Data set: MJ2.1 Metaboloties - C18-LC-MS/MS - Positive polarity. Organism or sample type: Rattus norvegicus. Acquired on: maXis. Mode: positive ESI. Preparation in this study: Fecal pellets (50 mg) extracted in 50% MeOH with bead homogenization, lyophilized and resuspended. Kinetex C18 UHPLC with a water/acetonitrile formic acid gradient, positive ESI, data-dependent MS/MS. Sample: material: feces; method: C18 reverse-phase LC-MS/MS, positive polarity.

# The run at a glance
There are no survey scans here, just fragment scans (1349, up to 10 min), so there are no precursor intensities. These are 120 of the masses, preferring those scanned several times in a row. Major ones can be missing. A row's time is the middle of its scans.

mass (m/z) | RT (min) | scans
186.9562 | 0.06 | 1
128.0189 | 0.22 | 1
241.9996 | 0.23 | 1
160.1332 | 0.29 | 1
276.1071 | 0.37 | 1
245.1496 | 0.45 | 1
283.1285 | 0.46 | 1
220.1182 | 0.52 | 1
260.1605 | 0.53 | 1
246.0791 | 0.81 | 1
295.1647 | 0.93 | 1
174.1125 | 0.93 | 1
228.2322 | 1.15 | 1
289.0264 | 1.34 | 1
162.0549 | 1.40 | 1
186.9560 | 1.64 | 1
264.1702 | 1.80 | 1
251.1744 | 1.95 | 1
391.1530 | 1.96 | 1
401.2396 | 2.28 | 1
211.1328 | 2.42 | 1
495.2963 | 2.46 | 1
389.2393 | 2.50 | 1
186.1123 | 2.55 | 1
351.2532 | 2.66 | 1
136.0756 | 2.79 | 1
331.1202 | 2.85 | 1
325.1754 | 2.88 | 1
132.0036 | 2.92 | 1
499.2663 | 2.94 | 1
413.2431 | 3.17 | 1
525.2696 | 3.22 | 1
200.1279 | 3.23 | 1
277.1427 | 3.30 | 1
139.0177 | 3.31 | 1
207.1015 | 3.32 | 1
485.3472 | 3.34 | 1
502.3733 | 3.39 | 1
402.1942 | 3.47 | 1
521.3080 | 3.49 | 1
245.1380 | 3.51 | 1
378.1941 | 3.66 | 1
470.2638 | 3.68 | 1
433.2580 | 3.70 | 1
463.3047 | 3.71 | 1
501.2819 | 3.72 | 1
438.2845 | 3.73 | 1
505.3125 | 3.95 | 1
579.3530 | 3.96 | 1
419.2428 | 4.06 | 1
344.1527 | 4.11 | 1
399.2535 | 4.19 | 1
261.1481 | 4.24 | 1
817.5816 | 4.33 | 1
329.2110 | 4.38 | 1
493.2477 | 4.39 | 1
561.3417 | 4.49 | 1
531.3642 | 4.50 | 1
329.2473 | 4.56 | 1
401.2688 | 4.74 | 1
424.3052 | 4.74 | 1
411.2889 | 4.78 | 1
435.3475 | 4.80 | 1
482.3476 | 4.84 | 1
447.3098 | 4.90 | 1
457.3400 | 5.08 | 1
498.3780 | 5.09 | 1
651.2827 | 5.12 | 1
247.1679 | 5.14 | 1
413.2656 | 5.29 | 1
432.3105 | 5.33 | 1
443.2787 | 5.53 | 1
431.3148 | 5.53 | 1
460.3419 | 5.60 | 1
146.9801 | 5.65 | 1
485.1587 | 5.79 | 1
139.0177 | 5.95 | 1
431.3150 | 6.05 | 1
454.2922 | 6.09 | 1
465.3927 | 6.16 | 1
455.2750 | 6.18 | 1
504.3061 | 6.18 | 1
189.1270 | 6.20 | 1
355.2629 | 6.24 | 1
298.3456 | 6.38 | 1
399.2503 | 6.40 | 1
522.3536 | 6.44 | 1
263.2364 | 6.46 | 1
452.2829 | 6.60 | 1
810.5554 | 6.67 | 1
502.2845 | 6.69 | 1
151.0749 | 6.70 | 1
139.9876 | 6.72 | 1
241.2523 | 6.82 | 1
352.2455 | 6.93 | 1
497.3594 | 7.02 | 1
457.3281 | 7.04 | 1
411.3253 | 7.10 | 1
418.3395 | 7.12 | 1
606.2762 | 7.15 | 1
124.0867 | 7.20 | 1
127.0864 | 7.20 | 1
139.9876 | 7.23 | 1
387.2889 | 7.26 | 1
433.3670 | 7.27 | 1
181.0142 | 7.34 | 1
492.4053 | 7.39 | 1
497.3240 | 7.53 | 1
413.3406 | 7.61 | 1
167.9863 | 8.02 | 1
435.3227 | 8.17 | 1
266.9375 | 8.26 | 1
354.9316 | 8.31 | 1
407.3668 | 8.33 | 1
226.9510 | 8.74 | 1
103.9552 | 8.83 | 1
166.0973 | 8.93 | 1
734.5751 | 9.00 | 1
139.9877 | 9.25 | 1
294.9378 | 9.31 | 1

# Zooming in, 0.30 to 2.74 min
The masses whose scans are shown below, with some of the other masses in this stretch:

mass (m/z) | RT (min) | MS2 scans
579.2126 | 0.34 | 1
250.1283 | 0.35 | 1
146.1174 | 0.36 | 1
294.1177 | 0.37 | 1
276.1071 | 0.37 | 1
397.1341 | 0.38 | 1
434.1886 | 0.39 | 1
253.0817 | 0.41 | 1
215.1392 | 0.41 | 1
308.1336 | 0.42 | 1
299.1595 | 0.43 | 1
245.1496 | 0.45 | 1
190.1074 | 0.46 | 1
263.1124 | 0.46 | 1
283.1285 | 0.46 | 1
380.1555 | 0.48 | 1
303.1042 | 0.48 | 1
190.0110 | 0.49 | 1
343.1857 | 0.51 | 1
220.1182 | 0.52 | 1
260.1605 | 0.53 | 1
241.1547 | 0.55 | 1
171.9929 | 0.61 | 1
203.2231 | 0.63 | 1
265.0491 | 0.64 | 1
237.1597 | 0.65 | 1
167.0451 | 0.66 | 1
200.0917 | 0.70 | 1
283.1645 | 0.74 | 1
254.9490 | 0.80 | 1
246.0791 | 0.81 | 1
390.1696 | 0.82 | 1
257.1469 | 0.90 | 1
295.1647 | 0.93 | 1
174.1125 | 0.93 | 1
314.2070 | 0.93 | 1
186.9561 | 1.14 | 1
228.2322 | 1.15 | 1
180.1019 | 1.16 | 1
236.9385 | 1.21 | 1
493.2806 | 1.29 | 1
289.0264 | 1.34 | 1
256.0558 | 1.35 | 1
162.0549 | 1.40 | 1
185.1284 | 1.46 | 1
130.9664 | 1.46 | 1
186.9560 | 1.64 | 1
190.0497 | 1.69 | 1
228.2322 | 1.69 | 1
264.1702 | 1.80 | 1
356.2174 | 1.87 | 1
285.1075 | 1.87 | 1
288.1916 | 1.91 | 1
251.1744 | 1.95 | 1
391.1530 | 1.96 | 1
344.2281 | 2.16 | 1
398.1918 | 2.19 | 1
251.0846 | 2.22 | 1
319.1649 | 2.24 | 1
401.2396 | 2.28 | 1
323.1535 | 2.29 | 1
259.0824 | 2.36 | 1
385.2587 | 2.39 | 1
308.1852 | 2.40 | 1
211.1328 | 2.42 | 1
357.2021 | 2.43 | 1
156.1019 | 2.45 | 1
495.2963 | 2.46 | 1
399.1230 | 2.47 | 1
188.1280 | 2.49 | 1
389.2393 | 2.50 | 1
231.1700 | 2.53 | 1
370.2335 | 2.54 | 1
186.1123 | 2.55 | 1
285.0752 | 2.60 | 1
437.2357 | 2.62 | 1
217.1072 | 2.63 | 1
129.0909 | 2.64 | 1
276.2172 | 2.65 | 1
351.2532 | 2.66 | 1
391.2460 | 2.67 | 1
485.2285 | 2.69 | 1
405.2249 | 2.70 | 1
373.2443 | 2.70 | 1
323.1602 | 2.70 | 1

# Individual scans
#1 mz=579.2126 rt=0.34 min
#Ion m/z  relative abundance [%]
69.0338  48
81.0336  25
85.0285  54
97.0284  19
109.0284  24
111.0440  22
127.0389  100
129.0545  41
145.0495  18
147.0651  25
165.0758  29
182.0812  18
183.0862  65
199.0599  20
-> Ion C21H39O18+, likely [M+H]+ of C21H38O18; structure open.
Peak formulas, by exact mass: 69.0338: C4H5O+; 81.0336: C5H5O+; 85.0285: C4H5O2+; 97.0284: C5H5O2+; 109.0284: C6H5O2+; 111.0440: C6H7O2+; 127.0389: C6H7O3+; 129.0545: C6H9O3+; 145.0495: C6H9O4+; 147.0651: C6H11O4+; 165.0758: C6H13O5+; 183.0862: C6H15O6+; 199.0599: C9H11O5+

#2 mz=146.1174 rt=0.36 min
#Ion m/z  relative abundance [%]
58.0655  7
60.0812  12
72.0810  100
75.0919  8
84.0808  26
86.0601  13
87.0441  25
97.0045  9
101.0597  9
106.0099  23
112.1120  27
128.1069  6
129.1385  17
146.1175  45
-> The ion is C7H16NO2+.
Peak formulas, by exact mass: 58.0655: C3H8N+ (loss of C4H8O2); 60.0812: C3H10N+ (loss of C4H6O2); 72.0810: C4H10N+ (loss of C3H6O2); 84.0808: C5H10N+ (loss of C2H6O2); 86.0601: C4H8NO+ (loss of C3H8O); 87.0441: C4H7O2+ (loss of C3H9N); 101.0597: C5H9O2+ (loss of C2H7N); 128.1069: C7H14NO+ (loss of H2O); 146.1175: C7H16NO2+ precursor

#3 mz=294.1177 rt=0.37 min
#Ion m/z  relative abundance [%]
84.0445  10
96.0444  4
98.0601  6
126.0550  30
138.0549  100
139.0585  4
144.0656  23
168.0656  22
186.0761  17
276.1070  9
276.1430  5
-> [M+H]+, C11H19NO8, C(C)(OC1C(O)C(CO)OC(O)C1NC(C)=O)C(=O)O, N-Acetylmuramic Acid [level 2]. Class: Organic oxygen compounds / Organooxygen compounds.
Peak formulas, by exact mass: 84.0445: C4H6NO+; 96.0444: C5H6NO+; 98.0601: C5H8NO+; 126.0550: C6H8NO2+; 138.0549: C7H8NO2+; 144.0656: C6H10NO3+; 168.0656: C8H10NO3+; 186.0761: C8H12NO4+; 276.1070: C11H18NO7+ (loss of H2O)

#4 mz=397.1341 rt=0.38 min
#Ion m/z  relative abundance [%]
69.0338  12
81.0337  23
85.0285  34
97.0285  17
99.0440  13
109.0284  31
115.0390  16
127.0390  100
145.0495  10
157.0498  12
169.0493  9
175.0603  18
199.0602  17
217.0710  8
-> Tentative composition C15H25O12+.
Peak formulas, by exact mass: 69.0338: C4H5O+; 81.0337: C5H5O+; 85.0285: C4H5O2+; 97.0285: C5H5O2+; 99.0440: C5H7O2+; 109.0284: C6H5O2+; 115.0390: C5H7O3+; 127.0390: C6H7O3+; 145.0495: C6H9O4+; 157.0498: C7H9O4+; 169.0493: C8H9O4+; 175.0603: C7H11O5+; 199.0602: C9H11O5+; 217.0710: C9H13O6+

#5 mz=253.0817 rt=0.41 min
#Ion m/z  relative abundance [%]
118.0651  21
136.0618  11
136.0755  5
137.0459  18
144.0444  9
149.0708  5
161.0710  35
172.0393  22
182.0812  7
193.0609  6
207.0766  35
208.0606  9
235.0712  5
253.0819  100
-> Ion C11H13N2O5+, likely [M+H]+ of C11H12N2O5; structure open.
Peak formulas, by exact mass: 118.0651: C8H8N+; 136.0755: C8H10NO+; 144.0444: C9H6NO+; 149.0708: C8H9N2O+; 161.0710: C9H9N2O+ (loss of C2H4O4); 172.0393: C10H6NO2+; 182.0812: C9H12NO3+ (loss of C2HNO2); 193.0609: C9H9N2O3+ (loss of C2H4O2); 207.0766: C10H11N2O3+ (loss of CH2O2); 208.0606: C10H10NO4+ (loss of CH3NO); 235.0712: C11H11N2O4+ (loss of H2O); 253.0819: C11H13N2O5+ precursor
Candidates for C11H12N2O5 [M+H]+, with the chance of each: 2-[(2-aminobenzoyl)amino]butanedioic acid, Nc1ccccc1C(=O)NC(CC(=O)O)C(=O)O: 10%; other: 90%

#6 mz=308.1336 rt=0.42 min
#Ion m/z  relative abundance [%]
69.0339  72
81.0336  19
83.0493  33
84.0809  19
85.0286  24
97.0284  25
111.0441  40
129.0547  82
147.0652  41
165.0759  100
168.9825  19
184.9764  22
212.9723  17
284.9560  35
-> Ion C12H22NO8+, likely [M+NH4]+ of C12H18O8; structure open.
Peak formulas, by exact mass: 69.0339: C4H5O+; 81.0336: C5H5O+; 83.0493: C5H7O+; 85.0286: C4H5O2+; 97.0284: C5H5O2+; 111.0441: C6H7O2+; 129.0547: C6H9O3+; 147.0652: C6H11O4+; 165.0759: C6H13O5+

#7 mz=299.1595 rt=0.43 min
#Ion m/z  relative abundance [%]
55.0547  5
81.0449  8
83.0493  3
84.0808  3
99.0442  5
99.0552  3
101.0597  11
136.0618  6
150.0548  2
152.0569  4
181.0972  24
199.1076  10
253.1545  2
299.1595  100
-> Tentative composition C14H23N2O5+. Another ion of the same compound would help confirm this.
Peak formulas, by exact mass: 55.0547: C4H7+; 81.0449: C4H5N2+; 83.0493: C5H7O+; 84.0808: C5H10N+; 99.0442: C5H7O2+; 99.0552: C4H7N2O+; 101.0597: C5H9O2+; 150.0548: C8H8NO2+; 181.0972: C9H13N2O2+; 199.1076: C9H15N2O3+; 253.1545: C13H21N2O3+ (loss of CH2O2); 299.1595: C14H23N2O5+ precursor

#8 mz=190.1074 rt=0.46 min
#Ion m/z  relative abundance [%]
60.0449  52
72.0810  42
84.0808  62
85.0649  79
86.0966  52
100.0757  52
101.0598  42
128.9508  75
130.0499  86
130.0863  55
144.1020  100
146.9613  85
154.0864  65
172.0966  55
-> The ion is C8H16NO4+.
Peak formulas, by exact mass: 60.0449: C2H6NO+; 72.0810: C4H10N+; 84.0808: C5H10N+; 85.0649: C5H9O+; 86.0966: C5H12N+; 100.0757: C5H10NO+ (loss of C3H6O3); 101.0598: C5H9O2+ (loss of C3H7NO2); 130.0499: C5H8NO3+ (loss of C3H8O); 130.0863: C6H12NO2+ (loss of C2H4O2); 144.1020: C7H14NO2+ (loss of CH2O2); 154.0864: C8H12NO2+ (loss of 2 H2O); 172.0966: C8H14NO3+ (loss of H2O)

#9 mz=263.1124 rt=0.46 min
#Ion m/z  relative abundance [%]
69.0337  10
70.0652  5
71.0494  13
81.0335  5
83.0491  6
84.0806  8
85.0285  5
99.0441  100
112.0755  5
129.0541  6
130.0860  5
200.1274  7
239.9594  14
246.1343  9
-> The ion is C11H19O7+.
Peak formulas, by exact mass: 69.0337: C4H5O+; 71.0494: C4H7O+; 81.0335: C5H5O+; 83.0491: C5H7O+; 85.0285: C4H5O2+; 99.0441: C5H7O2+; 129.0541: C6H9O3+

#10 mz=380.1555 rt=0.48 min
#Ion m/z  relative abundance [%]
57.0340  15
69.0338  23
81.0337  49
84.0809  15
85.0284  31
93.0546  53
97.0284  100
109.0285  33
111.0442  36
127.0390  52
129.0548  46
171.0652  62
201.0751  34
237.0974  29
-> Ion C15H26NO10+, likely [M+NH4]+ of C15H22O10; structure open.
Peak formulas, by exact mass: 57.0340: C3H5O+; 69.0338: C4H5O+; 81.0337: C5H5O+; 85.0284: C4H5O2+; 93.0546: C3H9O3+; 97.0284: C5H5O2+; 109.0285: C6H5O2+; 111.0442: C6H7O2+; 127.0390: C6H7O3+; 129.0548: C6H9O3+; 171.0652: C8H11O4+; 201.0751: C9H13O5+; 237.0974: C9H17O7+

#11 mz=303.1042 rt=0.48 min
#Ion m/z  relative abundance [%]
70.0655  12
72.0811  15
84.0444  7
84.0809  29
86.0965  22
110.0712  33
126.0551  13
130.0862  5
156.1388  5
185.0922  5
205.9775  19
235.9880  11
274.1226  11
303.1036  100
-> Small ions: 86.0965 C5H12N+, 84.0809 C5H10N+, 84.0444 C4H6NO+, 72.0811 C4H10N+, 70.0655 C4H8N+. Commonly read as 86.0965 (leucine or isoleucine immonium), 84.0809 (lysine or pipecolate immonium), 84.0444 (glutamate or glutamine fragment), though other structures fit. Formula: undetermined. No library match.

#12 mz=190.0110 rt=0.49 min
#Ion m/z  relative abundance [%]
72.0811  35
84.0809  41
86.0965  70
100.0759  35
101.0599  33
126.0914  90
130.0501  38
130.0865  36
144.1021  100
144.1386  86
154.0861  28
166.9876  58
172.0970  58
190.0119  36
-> Formula: undetermined. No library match.

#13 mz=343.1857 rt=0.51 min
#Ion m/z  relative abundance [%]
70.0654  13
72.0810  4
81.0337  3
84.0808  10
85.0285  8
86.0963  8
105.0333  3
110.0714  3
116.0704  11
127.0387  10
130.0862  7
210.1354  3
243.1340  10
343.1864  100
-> Tentative composition C16H27N2O6+.
Peak formulas, by exact mass: 70.0654: C4H8N+; 72.0810: C4H10N+; 81.0337: C5H5O+; 84.0808: C5H10N+; 85.0285: C4H5O2+; 86.0963: C5H12N+; 105.0333: C7H5O+; 116.0704: C5H10NO2+; 127.0387: C6H7O3+; 130.0862: C6H12NO2+; 210.1354: C11H18N2O2+•; 243.1340: C11H19N2O4+; 343.1864: C16H27N2O6+ precursor

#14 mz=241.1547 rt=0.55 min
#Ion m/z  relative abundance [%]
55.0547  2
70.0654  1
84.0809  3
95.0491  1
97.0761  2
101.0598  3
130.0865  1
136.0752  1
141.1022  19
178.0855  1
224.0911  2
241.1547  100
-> The ion is C12H21N2O3+.
Peak formulas, by exact mass: 55.0547: C4H7+; 70.0654: C4H8N+; 84.0809: C5H10N+; 95.0491: C6H7O+; 97.0761: C5H9N2+; 101.0598: C5H9O2+; 130.0865: C6H12NO2+; 136.0752: C8H10NO+; 141.1022: C7H13N2O+; 178.0855: C10H12NO2+; 241.1547: C12H21N2O3+ precursor

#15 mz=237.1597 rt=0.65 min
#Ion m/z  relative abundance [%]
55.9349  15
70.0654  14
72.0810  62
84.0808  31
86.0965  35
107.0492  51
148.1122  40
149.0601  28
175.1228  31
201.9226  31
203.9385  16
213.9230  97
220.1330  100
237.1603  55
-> The ion is C13H21N2O2+.
Peak formulas, by exact mass: 70.0654: C4H8N+; 72.0810: C4H10N+; 84.0808: C5H10N+; 86.0965: C5H12N+; 107.0492: C7H7O+; 148.1122: C10H14N+ (loss of C3H7NO2); 149.0601: C9H9O2+ (loss of C4H12N2); 175.1228: C11H15N2+ (loss of C2H6O2); 220.1330: C13H18NO2+ (loss of NH3); 237.1603: C13H21N2O2+ precursor
Candidates for C13H20N2O2 [M+H]+, with the chance of each: N-(4-aminobutyl)-3-(4-hydroxyphenyl)propanimidic acid, NCCCCNC(=O)CCc1ccc(O)cc1: 29%; NCCCCCNC(=O)Cc1ccc(O)cc1 (in silico): 7%; NCCCCNC(=O)CCc1cccc(O)c1 (in silico): 6%; other: 58%

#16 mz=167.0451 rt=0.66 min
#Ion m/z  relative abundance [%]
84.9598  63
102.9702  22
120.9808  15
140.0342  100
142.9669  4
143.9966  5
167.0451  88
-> Ion C7H7N2O3+, likely [M+H]+ of C7H6N2O3; structure open. Class: Pyridines and derivatives.
Peak formulas, by exact mass: 140.0342: C6H6NO3+ (loss of HCN); 167.0451: C7H7N2O3+ precursor
Candidates for C7H6N2O3 [M+H]+, with the chance of each: 6-carbamoylpyridine-2-carboxylic acid, NC(=O)c1cccc(C(=O)O)n1: 12%; 2-carbamoylpyridine-4-carboxylic acid, NC(=O)c1cc(C(=O)O)ccn1: 8%; other: 80%

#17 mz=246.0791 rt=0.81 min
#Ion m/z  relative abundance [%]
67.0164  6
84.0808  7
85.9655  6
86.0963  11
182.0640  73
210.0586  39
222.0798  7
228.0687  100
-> Ion C10H16NO4S+, likely [M+H]+ of C10H15NO4S; structure open.
Peak formulas, by exact mass: 84.0808: C5H10N+; 86.0963: C5H12N+; 182.0640: C9H12NOS+ (loss of CH2O2 + H2O); 210.0586: C10H12NO2S+ (loss of 2 H2O); 228.0687: C10H14NO3S+ (loss of H2O)
Candidates for C10H15NO4S [M+H]+, with the chance of each: O=C(O)CCCCC1SCC2NC(=O)OC21: 17%; O=C(O)CCCCC(=O)NC1CCSC1=O (in silico): 5%; other: 78%

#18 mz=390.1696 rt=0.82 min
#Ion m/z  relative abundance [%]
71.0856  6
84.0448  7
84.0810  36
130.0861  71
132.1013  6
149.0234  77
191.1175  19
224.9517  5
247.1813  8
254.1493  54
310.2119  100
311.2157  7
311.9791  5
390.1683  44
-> Losses from the precursor: SO3 to 310.2119. Small ions: 130.0861 C6H12NO2+, 84.0810 C5H10N+, 84.0448 C4H6NO+, 71.0856 C5H11+. Commonly read as 84.0810 (lysine or pipecolate immonium), though other structures fit. Ranked ion formulas (unconfirmed): C16H28N3O6S+ 0.10. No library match.

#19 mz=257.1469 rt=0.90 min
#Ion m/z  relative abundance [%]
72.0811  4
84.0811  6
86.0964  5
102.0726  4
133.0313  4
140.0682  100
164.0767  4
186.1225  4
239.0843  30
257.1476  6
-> The ion is C10H22N2NaO4+.
Peak formulas, by exact mass: 72.0811: C4H10N+; 84.0811: C5H10N+; 86.0964: C5H12N+; 140.0682: C5H11NNaO2+; 257.1476: C10H22N2NaO4+ precursor

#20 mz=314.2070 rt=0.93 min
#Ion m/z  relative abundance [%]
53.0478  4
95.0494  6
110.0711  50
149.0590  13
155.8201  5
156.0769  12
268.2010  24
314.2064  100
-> The ion is C15H28N3O4+.
Peak formulas, by exact mass: 95.0494: C6H7O+; 110.0711: C5H8N3+; 149.0590: C9H9O2+; 156.0769: C6H10N3O2+; 268.2010: C14H26N3O2+ (loss of CH2O2); 314.2064: C15H28N3O4+ precursor

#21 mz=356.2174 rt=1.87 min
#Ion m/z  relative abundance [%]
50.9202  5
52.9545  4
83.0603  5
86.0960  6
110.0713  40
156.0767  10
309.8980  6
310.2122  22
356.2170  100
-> Ion C17H30N3O5+, likely [M+H]+ of C17H29N3O5; structure open. Class: Carboxylic acids and derivatives.
Peak formulas, by exact mass: 83.0603: C4H7N2+; 86.0960: C5H12N+; 110.0713: C5H8N3+; 156.0767: C6H10N3O2+; 310.2122: C16H28N3O3+ (loss of CH2O2); 356.2170: C17H30N3O5+ precursor

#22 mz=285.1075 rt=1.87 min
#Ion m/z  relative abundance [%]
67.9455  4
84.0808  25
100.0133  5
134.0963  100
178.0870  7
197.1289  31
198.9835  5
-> Ranked ion formulas (unconfirmed): C12H17N2O6+ 0.83. Top candidate: [M+H]+ of C12H16N2O6. Under C12H17N2O6+: peaks explained: 197.1289 C10H17N2O2+, 178.0870 C10H12NO2+, 134.0963 C9H12N+, 84.0808 C5H10N+. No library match.

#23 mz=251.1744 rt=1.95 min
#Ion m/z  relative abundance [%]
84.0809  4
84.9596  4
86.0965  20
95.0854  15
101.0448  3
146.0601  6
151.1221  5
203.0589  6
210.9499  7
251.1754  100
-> Tentative composition C14H23N2O2+. This scan alone may not settle the call.
Peak formulas, by exact mass: 84.0809: C5H10N+; 86.0965: C5H12N+; 95.0854: C7H11+; 151.1221: C9H15N2+; 251.1754: C14H23N2O2+ precursor

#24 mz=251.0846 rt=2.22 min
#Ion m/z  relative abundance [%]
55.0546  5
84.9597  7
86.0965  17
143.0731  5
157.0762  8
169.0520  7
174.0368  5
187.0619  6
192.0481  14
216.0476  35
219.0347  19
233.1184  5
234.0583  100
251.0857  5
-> Ion C12H15N2O2S+, likely [M+H]+ of C12H14N2O2S; structure open.
Peak formulas, by exact mass: 55.0546: C4H7+; 157.0762: C10H9N2+ (loss of C2H6O2S); 174.0368: C10H8NS+ (loss of C2H7NO2); 192.0481: C10H10NOS+ (loss of C2H5NO); 216.0476: C12H10NOS+ (loss of H2O + NH3); 219.0347: C11H9NO2S+•; 234.0583: C12H12NO2S+ (loss of NH3); 251.0857: C12H15N2O2S+ precursor
Candidates for C12H14N2O2S [M+H]+, with the chance of each: CSc1[nH]c2ccccc2c1CC(N)C(=O)O (in silico): 18%; other: 82%

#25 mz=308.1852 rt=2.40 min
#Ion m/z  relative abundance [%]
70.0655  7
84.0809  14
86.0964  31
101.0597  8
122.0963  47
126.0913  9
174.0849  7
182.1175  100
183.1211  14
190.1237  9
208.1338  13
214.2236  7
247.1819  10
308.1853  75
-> The ion is C17H26NO4+.
Peak formulas, by exact mass: 70.0655: C4H8N+; 84.0809: C5H10N+; 86.0964: C5H12N+; 101.0597: C5H9O2+; 122.0963: C8H12N+; 126.0913: C7H12NO+; 182.1175: C10H16NO2+; 208.1338: C12H18NO2+; 308.1853: C17H26NO4+ precursor

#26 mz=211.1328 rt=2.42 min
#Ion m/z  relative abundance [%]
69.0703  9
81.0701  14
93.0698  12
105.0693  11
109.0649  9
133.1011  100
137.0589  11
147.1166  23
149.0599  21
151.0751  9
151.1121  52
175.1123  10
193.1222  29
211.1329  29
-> Formula C12H18O3, ion [M+H]+. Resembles Jasmonic acid (CCC=CCC1C(=O)CCC1CC(=O)O) but not peak for peak; possibly an isomer.
Peak formulas, by exact mass: 69.0703: C5H9+; 81.0701: C6H9+; 93.0698: C7H9+; 105.0693: C8H9+; 109.0649: C7H9O+; 133.1011: C10H13+ (loss of C2H6O3); 137.0589: C8H9O2+ (loss of C4H10O); 147.1166: C11H15+ (loss of CH2O2 + H2O); 151.0751: C9H11O2+ (loss of C3H8O); 151.1121: C10H15O+ (loss of C2H4O2); 175.1123: C12H15O+ (loss of 2 H2O); 193.1222: C12H17O2+ (loss of H2O); 211.1329: C12H19O3+ precursor

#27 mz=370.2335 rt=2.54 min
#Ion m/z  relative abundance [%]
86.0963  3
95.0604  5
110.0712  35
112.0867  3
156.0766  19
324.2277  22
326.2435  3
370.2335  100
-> Tentative composition C18H32N3O5+. Class: Carboxylic acids and derivatives.
Peak formulas, by exact mass: 86.0963: C5H12N+; 95.0604: C5H7N2+; 110.0712: C5H8N3+; 112.0867: C5H10N3+; 156.0766: C6H10N3O2+; 324.2277: C17H30N3O3+ (loss of CH2O2); 326.2435: C17H32N3O3+ (loss of CO2); 370.2335: C18H32N3O5+ precursor

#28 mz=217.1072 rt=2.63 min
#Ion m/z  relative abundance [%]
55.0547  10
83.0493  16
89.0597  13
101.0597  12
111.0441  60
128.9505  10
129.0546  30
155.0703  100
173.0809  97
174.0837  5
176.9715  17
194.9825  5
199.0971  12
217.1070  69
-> The ion is C10H17O5+.
Peak formulas, by exact mass: 55.0547: C4H7+; 83.0493: C5H7O+; 89.0597: C4H9O2+; 101.0597: C5H9O2+; 111.0441: C6H7O2+; 129.0546: C6H9O3+ (loss of C4H8O2); 155.0703: C8H11O3+ (loss of C2H6O2); 173.0809: C8H13O4+ (loss of C2H4O); 199.0971: C10H15O4+ (loss of H2O); 217.1070: C10H17O5+ precursor

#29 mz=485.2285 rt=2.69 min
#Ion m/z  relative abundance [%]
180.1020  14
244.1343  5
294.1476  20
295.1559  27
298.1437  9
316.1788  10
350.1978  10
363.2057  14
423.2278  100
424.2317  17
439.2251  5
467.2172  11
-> Losses from the precursor: H2O to 467.2172. Ranked ion formulas (unconfirmed): C26H33N2O7+ 0.76. Top candidate: [M+H]+ of C26H32N2O7. Under C26H33N2O7+: assigned ions: 467.2172 C26H31N2O6+, 423.2278 C25H31N2O4+, 363.2057 C23H27N2O2+, 350.1978 C19H28NO5+, 298.1437 C18H20NO3+, 294.1476 C19H20NO2+, 244.1343 C15H18NO2+, 180.1020 C10H14NO2+. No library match.

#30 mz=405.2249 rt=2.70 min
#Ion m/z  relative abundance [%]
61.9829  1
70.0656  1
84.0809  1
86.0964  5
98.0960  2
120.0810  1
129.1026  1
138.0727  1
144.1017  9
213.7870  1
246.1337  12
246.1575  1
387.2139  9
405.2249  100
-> Ion C18H33N2O8+, likely [M+H]+ of C18H32N2O8; structure open.
Peak formulas, by exact mass: 70.0656: C4H8N+; 84.0809: C5H10N+; 86.0964: C5H12N+; 98.0960: C6H12N+; 120.0810: C8H10N+; 129.1026: C6H13N2O+; 144.1017: C7H14NO2+; 246.1337: C11H20NO5+; 387.2139: C18H31N2O7+ (loss of H2O); 405.2249: C18H33N2O8+ precursor

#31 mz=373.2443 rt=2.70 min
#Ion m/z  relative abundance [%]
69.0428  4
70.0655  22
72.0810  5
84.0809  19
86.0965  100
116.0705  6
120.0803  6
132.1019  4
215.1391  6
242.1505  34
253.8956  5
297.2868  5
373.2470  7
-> Ion C17H33N4O5+, likely [M+H]+ of C17H32N4O5; structure open.
Peak formulas, by exact mass: 70.0655: C4H8N+; 72.0810: C4H10N+; 84.0809: C5H10N+; 86.0965: C5H12N+; 116.0705: C5H10NO2+; 120.0803: C8H10N+; 132.1019: C6H14NO2+; 215.1391: C10H19N2O3+; 242.1505: C11H20N3O3+; 373.2470: C17H33N4O5+ precursor

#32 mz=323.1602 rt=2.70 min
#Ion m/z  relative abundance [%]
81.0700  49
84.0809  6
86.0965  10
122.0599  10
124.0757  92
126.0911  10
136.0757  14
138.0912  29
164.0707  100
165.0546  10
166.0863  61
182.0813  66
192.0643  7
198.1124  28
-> Tentative composition C16H23N2O5+. This spectrum alone may not be enough to confirm it.
Peak formulas, by exact mass: 81.0700: C6H9+; 84.0809: C5H10N+; 86.0965: C5H12N+; 122.0599: C7H8NO+; 124.0757: C7H10NO+; 126.0911: C7H12NO+; 136.0757: C8H10NO+; 138.0912: C8H12NO+; 164.0707: C9H10NO2+; 165.0546: C9H9O3+; 166.0863: C9H12NO2+; 182.0813: C9H12NO3+; 198.1124: C10H16NO3+

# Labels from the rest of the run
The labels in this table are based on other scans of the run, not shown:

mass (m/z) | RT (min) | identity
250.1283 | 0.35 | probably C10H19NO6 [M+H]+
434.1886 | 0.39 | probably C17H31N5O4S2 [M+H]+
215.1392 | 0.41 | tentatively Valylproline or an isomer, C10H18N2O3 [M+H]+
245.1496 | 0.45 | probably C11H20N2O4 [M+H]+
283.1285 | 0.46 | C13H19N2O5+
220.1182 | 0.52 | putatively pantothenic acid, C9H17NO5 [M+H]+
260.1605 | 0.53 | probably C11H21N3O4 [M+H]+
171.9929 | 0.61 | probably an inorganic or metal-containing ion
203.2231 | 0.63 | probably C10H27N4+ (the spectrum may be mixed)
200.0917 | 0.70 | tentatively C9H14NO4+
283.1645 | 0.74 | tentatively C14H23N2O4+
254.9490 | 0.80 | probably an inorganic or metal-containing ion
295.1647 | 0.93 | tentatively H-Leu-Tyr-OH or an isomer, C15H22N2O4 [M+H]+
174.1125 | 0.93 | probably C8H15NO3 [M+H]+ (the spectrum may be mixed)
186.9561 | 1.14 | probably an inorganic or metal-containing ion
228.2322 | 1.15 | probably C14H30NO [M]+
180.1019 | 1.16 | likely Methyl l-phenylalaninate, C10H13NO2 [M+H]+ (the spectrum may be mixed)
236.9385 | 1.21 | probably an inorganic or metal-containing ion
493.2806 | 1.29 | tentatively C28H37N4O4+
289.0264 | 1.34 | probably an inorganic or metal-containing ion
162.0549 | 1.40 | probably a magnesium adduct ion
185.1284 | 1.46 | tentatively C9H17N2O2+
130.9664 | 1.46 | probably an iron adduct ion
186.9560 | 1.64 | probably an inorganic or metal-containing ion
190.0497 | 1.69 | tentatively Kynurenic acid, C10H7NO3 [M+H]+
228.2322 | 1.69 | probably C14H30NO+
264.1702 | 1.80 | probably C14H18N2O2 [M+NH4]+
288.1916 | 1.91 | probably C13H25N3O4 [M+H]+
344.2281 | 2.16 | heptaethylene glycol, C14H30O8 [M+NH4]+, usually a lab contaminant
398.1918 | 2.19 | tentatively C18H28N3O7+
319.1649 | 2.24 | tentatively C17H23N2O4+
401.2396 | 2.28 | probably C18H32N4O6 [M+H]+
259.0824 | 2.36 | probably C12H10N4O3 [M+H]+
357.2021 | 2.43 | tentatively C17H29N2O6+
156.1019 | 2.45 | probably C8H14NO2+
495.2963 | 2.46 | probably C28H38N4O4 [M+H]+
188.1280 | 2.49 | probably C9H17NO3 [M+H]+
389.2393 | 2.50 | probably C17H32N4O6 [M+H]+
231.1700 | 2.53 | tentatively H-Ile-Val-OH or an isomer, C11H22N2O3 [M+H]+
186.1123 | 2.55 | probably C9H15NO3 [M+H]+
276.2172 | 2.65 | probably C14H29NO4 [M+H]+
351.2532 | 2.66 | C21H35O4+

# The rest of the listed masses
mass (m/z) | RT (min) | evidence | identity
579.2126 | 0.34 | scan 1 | probably C21H38O18 [M+H]+
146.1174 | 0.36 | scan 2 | C7H16NO2+
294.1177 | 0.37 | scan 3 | putatively N-Acetylmuramic Acid, C11H19NO8 [M+H]+
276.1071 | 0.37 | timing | probably [M+H-H2O]+ of the molecule that gives 294.1177 (putatively N-Acetylmuramic Acid)
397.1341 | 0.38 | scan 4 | tentatively C15H25O12+
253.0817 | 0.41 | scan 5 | probably C11H12N2O5 [M+H]+
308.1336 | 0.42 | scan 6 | probably C12H18O8 [M+NH4]+
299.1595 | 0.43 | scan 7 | tentatively C14H23N2O5+
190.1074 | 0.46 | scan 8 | C8H16NO4+
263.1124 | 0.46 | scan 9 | C11H19O7+
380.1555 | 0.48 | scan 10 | probably C15H22O10 [M+NH4]+
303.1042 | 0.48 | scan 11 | unlabelled
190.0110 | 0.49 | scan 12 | unlabelled
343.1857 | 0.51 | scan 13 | tentatively C16H27N2O6+
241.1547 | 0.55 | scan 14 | C12H21N2O3+
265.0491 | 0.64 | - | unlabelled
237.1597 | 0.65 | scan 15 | C13H21N2O2+
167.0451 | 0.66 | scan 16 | probably C7H6N2O3 [M+H]+
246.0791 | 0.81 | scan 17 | probably C10H15NO4S [M+H]+
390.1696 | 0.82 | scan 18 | unlabelled
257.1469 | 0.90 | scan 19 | C10H22N2NaO4+
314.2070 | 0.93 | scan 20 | C15H28N3O4+
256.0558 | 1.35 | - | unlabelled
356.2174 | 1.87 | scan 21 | probably C17H29N3O5 [M+H]+
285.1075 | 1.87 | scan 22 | unlabelled
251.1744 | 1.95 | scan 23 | tentatively C14H23N2O2+
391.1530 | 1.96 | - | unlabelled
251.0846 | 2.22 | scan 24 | probably C12H14N2O2S [M+H]+
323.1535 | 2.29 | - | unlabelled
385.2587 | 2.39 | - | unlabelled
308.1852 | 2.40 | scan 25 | C17H26NO4+
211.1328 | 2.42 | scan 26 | tentatively Jasmonic acid or an isomer, C12H18O3 [M+H]+
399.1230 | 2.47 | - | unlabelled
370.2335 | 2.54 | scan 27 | tentatively C18H32N3O5+
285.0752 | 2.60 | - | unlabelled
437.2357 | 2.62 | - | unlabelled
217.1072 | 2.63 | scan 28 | C10H17O5+
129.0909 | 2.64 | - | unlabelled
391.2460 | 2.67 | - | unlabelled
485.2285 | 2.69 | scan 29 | unlabelled
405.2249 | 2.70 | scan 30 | probably C18H32N2O8 [M+H]+
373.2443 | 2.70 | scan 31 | probably C17H32N4O5 [M+H]+
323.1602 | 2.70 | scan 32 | tentatively C16H23N2O5+

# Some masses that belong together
- At 0.37 min, 2 masses probably come from one molecule, putatively N-Acetylmuramic Acid (C11H19NO8): 294.1177 [M+H]+ and 276.1071 [M+H-H2O]+.